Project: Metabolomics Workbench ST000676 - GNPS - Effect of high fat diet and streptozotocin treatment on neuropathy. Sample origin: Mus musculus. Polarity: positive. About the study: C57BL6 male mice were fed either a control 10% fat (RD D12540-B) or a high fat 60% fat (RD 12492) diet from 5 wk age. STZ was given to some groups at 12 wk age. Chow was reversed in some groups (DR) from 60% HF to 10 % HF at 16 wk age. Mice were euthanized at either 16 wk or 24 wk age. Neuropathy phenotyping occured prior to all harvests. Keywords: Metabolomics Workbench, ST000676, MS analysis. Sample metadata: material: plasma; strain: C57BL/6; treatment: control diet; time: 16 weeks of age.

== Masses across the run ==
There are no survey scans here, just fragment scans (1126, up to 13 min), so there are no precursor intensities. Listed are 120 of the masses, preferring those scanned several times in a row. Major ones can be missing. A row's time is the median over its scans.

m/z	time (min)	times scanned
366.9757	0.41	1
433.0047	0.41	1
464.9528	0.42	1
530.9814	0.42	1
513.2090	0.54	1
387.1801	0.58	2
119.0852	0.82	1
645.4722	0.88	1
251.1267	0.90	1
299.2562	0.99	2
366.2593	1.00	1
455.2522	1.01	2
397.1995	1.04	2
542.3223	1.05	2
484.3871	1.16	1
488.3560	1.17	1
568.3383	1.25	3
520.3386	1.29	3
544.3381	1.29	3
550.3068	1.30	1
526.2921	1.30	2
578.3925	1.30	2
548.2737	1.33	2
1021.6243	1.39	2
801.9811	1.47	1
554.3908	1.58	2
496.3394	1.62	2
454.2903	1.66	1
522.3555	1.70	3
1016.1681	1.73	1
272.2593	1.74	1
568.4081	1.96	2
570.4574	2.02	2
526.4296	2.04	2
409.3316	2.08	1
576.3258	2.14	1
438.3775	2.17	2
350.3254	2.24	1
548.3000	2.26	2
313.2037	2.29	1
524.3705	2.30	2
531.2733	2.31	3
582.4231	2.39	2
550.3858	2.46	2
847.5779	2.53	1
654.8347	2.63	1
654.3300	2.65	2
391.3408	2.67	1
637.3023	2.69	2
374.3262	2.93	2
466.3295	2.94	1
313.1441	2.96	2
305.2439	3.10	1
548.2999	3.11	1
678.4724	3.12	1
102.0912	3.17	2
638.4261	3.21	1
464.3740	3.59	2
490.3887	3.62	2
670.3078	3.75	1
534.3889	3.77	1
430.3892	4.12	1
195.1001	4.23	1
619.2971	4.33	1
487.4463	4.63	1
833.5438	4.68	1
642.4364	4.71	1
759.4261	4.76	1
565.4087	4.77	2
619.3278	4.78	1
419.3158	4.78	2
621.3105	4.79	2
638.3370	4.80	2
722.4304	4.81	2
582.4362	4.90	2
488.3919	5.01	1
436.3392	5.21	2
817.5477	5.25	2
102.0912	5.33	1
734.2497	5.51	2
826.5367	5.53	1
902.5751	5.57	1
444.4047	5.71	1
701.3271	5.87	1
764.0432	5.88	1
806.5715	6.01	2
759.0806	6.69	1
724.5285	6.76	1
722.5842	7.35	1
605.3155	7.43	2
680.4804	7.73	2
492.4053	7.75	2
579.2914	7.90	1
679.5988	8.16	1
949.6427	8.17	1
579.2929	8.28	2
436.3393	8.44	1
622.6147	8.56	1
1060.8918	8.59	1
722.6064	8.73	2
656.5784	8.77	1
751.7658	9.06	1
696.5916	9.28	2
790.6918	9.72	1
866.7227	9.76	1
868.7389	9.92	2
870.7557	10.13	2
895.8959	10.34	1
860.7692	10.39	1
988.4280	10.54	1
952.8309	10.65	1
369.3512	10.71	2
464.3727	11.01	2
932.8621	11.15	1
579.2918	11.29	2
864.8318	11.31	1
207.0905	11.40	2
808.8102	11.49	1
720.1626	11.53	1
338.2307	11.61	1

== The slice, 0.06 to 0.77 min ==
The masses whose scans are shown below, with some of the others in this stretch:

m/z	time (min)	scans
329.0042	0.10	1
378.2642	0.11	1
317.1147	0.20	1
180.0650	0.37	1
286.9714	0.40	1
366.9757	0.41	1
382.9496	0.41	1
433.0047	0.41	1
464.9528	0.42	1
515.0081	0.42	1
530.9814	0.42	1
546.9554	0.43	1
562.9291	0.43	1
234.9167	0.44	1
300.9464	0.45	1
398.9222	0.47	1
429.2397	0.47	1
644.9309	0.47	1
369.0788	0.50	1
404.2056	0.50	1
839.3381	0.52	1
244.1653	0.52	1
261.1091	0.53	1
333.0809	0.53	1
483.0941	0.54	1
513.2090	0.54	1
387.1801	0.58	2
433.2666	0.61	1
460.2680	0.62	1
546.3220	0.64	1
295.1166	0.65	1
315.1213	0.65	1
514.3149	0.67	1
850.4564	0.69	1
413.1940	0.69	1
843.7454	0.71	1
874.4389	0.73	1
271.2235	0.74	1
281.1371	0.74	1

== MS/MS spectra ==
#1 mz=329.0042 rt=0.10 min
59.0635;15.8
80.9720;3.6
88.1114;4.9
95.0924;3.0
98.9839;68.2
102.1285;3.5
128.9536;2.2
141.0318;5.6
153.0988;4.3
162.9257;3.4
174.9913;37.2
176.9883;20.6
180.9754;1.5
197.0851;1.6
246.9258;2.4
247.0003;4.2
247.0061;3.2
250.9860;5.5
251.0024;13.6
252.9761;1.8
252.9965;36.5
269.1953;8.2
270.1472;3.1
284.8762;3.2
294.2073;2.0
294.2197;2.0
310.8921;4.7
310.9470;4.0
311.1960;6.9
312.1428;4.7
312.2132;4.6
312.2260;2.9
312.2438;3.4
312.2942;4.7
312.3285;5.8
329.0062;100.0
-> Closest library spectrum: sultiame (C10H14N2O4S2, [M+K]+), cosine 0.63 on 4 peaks; too weak to name it. No confident formula. Low-mass fragments fit 102.1285 C6H16N+, 88.1114 C5H14N+.

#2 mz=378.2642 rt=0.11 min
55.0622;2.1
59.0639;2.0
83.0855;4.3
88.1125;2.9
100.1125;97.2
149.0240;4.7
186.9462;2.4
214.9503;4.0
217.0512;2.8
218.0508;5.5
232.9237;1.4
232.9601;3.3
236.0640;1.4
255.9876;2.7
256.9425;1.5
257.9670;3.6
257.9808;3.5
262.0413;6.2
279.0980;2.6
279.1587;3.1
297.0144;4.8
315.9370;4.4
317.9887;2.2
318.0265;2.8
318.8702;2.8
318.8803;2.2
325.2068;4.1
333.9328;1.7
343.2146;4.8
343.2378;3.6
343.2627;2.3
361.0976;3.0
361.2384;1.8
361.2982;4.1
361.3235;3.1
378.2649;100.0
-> Best ion formula, uncertain: C22H36NO4+. This scan alone may not settle the call.
Assigned peaks: 83.0855: C6H11+; 100.1125: C6H14N+; 149.0240: C8H5O3+; 378.2649: C22H36NO4+ (precursor)

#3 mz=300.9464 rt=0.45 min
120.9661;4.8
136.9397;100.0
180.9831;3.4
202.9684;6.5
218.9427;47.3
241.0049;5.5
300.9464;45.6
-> Likely inorganic or metal-containing ion.

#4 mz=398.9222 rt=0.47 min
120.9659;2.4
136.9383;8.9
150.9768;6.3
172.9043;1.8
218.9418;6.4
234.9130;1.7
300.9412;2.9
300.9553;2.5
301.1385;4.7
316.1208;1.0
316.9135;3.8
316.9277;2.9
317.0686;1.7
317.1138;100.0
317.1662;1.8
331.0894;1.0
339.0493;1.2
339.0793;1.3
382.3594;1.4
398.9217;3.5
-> Likely inorganic or metal-containing ion. This scan alone may not settle the call.

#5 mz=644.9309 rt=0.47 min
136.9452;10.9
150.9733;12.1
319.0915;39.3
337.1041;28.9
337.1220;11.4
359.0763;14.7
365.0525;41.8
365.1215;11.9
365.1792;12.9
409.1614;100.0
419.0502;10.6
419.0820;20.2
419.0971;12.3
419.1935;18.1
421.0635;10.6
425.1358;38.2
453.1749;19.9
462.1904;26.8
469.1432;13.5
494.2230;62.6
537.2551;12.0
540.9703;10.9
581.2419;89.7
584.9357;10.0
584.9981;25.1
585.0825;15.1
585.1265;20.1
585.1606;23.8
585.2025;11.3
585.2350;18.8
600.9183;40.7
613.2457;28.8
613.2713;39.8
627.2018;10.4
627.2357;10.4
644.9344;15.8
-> Likely inorganic or metal-containing ion. This scan alone may not settle the call.

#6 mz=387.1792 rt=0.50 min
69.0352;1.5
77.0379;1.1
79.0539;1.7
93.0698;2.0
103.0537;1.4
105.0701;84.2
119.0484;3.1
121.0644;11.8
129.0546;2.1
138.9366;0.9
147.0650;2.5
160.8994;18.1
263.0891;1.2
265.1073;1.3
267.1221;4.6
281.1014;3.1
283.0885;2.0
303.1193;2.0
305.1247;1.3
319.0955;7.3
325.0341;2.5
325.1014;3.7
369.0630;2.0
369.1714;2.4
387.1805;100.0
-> Tentatively Cc1ccc(C2OC3COC(c4ccc(C)cc4)OC3C(C(O)CO)O2)cc1 (C22H26O6, [M+H]+).
Structure candidates for C22H26O6 [M+H]+, most likely first: Cc1ccc(C2OC3COC(c4ccc(C)cc4)OC3C(C(O)CO)O2)cc1 (56%); Cc1ccccc1C1(C)OC2COC(c3ccccc3)OC2C(C(O)CO)O1 (4%); Cc1ccc(C2OCC(C3OC(c4ccc(C)cc4)OC3C(O)CO)O2)cc1 (4%); Cc1cccc(C2OC3COC(c4cccc(C)c4)OC3C(C(O)CO)O2)c1 (3%); other (33%)
Assigned peaks: 105.0701: C8H9+; 121.0644: C8H9O+; 267.1221: C14H19O5+ loss of C8H8O; 387.1805: C22H27O6+ (precursor)

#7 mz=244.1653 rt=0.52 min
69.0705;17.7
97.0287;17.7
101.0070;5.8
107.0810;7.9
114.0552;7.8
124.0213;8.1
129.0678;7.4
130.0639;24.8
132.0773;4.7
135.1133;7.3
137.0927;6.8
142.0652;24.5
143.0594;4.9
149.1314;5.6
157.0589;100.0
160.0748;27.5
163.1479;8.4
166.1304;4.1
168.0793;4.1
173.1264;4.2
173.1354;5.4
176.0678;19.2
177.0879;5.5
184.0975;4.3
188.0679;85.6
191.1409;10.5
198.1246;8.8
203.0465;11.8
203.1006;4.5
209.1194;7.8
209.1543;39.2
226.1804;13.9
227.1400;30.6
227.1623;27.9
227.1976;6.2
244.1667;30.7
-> Best ion formula, uncertain: C11H22N3O3+. This scan alone may not settle the call. Some main peaks are unassigned, so the spectrum may be mixed.

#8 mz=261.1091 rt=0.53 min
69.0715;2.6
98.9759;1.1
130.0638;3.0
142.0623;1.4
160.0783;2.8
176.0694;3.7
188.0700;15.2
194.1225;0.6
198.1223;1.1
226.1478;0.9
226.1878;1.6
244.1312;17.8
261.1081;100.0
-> Composition C13H18NaO4+; not identified further. This ion alone may not settle the call.

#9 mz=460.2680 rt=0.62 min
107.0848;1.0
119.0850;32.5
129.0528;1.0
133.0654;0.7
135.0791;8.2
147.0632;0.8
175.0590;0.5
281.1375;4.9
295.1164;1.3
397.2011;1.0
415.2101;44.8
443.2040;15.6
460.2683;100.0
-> Best ion formula, uncertain: C26H38NO6+.
Assigned peaks: 119.0850: C9H11+; 281.1375: C15H21O5+ loss of C11H17NO; 415.2101: C24H31O6+ loss of C2H7N; 460.2683: C26H38NO6+ (precursor)

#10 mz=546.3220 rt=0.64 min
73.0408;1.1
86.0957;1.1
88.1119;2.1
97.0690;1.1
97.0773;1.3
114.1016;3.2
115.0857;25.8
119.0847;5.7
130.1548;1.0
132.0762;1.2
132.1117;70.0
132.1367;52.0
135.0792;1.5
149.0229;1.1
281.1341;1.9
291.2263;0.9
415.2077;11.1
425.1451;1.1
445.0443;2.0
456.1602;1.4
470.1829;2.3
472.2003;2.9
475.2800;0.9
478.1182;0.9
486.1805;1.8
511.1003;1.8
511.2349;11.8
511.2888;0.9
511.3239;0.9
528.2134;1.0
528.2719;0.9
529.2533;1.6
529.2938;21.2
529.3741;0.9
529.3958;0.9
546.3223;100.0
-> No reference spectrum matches. Ranked ion formulas (unconfirmed): C24H42F2N7O5+, score 0.26. Neutral losses: NH3 to 529.2938. Low-mass fragments fit 119.0847 C9H11+, 115.0857 C5H11N2O+.

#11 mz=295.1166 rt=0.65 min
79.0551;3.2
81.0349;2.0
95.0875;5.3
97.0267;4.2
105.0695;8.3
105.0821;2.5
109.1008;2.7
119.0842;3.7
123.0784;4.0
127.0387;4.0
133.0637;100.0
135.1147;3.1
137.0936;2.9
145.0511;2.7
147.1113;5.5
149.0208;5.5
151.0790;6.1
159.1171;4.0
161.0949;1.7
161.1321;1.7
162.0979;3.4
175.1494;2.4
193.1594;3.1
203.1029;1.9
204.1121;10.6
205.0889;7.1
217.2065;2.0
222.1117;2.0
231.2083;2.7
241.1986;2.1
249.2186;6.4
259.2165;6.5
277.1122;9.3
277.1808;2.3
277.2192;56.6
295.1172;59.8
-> Composition C15H19O6+; not identified further. This scan alone may not settle the call.

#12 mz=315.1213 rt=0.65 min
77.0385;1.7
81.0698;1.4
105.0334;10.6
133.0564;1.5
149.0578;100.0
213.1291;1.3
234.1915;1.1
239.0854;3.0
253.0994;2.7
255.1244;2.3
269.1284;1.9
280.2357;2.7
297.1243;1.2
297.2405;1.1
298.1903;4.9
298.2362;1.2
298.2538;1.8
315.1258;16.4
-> Composition C18H19O5+; not identified further. This scan alone may not settle the call. Some main peaks are unassigned, so the spectrum may be mixed.

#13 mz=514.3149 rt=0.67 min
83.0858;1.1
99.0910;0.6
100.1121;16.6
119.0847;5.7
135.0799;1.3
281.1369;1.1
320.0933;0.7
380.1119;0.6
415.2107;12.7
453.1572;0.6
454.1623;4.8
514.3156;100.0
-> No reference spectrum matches. Ranked ion formulas (unconfirmed): C30H44NO6+, score 0.46. Low-mass fragments fit 119.0847 C9H11+, 100.1121 C6H14N+, 83.0858 C6H11+.

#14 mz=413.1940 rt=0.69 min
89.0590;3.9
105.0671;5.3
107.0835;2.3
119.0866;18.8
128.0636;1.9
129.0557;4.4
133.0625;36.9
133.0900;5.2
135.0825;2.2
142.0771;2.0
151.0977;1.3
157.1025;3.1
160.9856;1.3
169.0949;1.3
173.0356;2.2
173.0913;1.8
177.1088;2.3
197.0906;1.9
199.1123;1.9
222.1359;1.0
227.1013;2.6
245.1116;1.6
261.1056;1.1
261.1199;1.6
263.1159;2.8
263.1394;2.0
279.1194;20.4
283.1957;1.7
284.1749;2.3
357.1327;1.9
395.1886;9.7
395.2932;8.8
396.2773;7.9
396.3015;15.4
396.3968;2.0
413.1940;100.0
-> Best ion formula, uncertain: C22H30NaO6+.

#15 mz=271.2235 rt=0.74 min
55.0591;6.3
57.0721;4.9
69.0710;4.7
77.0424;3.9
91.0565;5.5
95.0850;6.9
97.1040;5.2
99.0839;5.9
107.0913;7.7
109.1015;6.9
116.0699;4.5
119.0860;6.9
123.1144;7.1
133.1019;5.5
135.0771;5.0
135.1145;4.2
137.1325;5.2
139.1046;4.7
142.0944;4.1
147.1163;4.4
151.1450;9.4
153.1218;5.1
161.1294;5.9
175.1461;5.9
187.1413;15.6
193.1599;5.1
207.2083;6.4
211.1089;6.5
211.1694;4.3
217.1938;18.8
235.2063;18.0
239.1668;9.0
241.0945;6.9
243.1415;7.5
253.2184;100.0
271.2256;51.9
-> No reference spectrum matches. No confident formula.

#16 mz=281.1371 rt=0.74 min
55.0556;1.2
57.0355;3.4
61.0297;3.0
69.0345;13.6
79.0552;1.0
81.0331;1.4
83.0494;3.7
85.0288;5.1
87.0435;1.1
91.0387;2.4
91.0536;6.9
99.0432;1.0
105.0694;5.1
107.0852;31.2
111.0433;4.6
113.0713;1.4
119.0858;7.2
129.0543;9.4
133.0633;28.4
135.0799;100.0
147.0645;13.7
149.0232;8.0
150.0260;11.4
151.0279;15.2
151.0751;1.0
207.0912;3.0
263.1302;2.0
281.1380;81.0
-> C15H21O5+; most likely C15H20O5 as [M+H]+. No structure assigned.
Assigned peaks: 85.0288: C4H5O2+ loss of C11H16O3; 91.0536: C7H7+ loss of C8H14O5; 105.0694: C8H9+ loss of C7H12O5; 107.0852: C8H11+ loss of C7H10O5; 111.0433: C6H7O2+ loss of C9H14O3; 119.0858: C9H11+ loss of C6H10O5; 129.0543: C6H9O3+ loss of C9H12O2; 135.0799: C9H11O+ loss of C6H10O4; 147.0645: C6H11O4+ loss of C9H10O; 149.0232: C8H5O3+ loss of C7H16O2; 281.1380: C15H21O5+ (precursor)

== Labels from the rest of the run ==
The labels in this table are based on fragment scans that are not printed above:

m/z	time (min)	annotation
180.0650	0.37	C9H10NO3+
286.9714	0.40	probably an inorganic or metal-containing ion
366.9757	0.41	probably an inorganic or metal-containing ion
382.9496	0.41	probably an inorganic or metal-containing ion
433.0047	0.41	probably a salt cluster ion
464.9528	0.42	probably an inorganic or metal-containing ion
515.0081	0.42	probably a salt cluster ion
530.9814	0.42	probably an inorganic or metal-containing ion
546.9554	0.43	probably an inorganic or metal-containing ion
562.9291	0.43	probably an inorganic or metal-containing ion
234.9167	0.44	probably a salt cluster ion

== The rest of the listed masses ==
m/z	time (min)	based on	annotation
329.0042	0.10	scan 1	unknown
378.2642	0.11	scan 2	tentatively C22H36NO4+
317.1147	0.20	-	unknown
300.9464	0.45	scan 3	probably an inorganic or metal-containing ion
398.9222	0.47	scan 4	probably an inorganic or metal-containing ion
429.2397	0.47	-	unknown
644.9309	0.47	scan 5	probably an inorganic or metal-containing ion
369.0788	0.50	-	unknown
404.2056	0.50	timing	probably [M+NH4]+ of the molecule that gives 387.1801 (C22H26O6)
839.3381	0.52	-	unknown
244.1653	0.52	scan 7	tentatively C11H22N3O3+ (the spectrum may be mixed)
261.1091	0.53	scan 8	probably C13H18NaO4+
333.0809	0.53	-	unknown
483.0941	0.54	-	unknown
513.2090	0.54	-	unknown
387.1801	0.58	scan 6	tentatively Cc1ccc(C2OC3COC(c4ccc(C)cc4)OC3C(C(O)CO)O2)cc1, C22H26O6 [M+H]+
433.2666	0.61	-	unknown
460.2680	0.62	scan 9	tentatively C26H38NO6+
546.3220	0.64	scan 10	unknown
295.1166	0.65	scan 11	probably C15H19O6+
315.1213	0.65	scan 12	probably C18H19O5+ (the spectrum may be mixed)
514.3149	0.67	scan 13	unknown
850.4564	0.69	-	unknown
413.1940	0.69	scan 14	tentatively C22H30NaO6+
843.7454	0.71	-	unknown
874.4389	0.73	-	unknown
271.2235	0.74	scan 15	unknown
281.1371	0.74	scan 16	probably C15H20O5 [M+H]+

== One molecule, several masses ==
- At 0.58 min, 2 masses probably come from one molecule, tentatively Cc1ccc(C2OC3COC(c4ccc(C)cc4)OC3C(C(O)CO)O2)cc1 (C22H26O6): 387.1801 [M+H]+ and 404.2056 [M+NH4]+.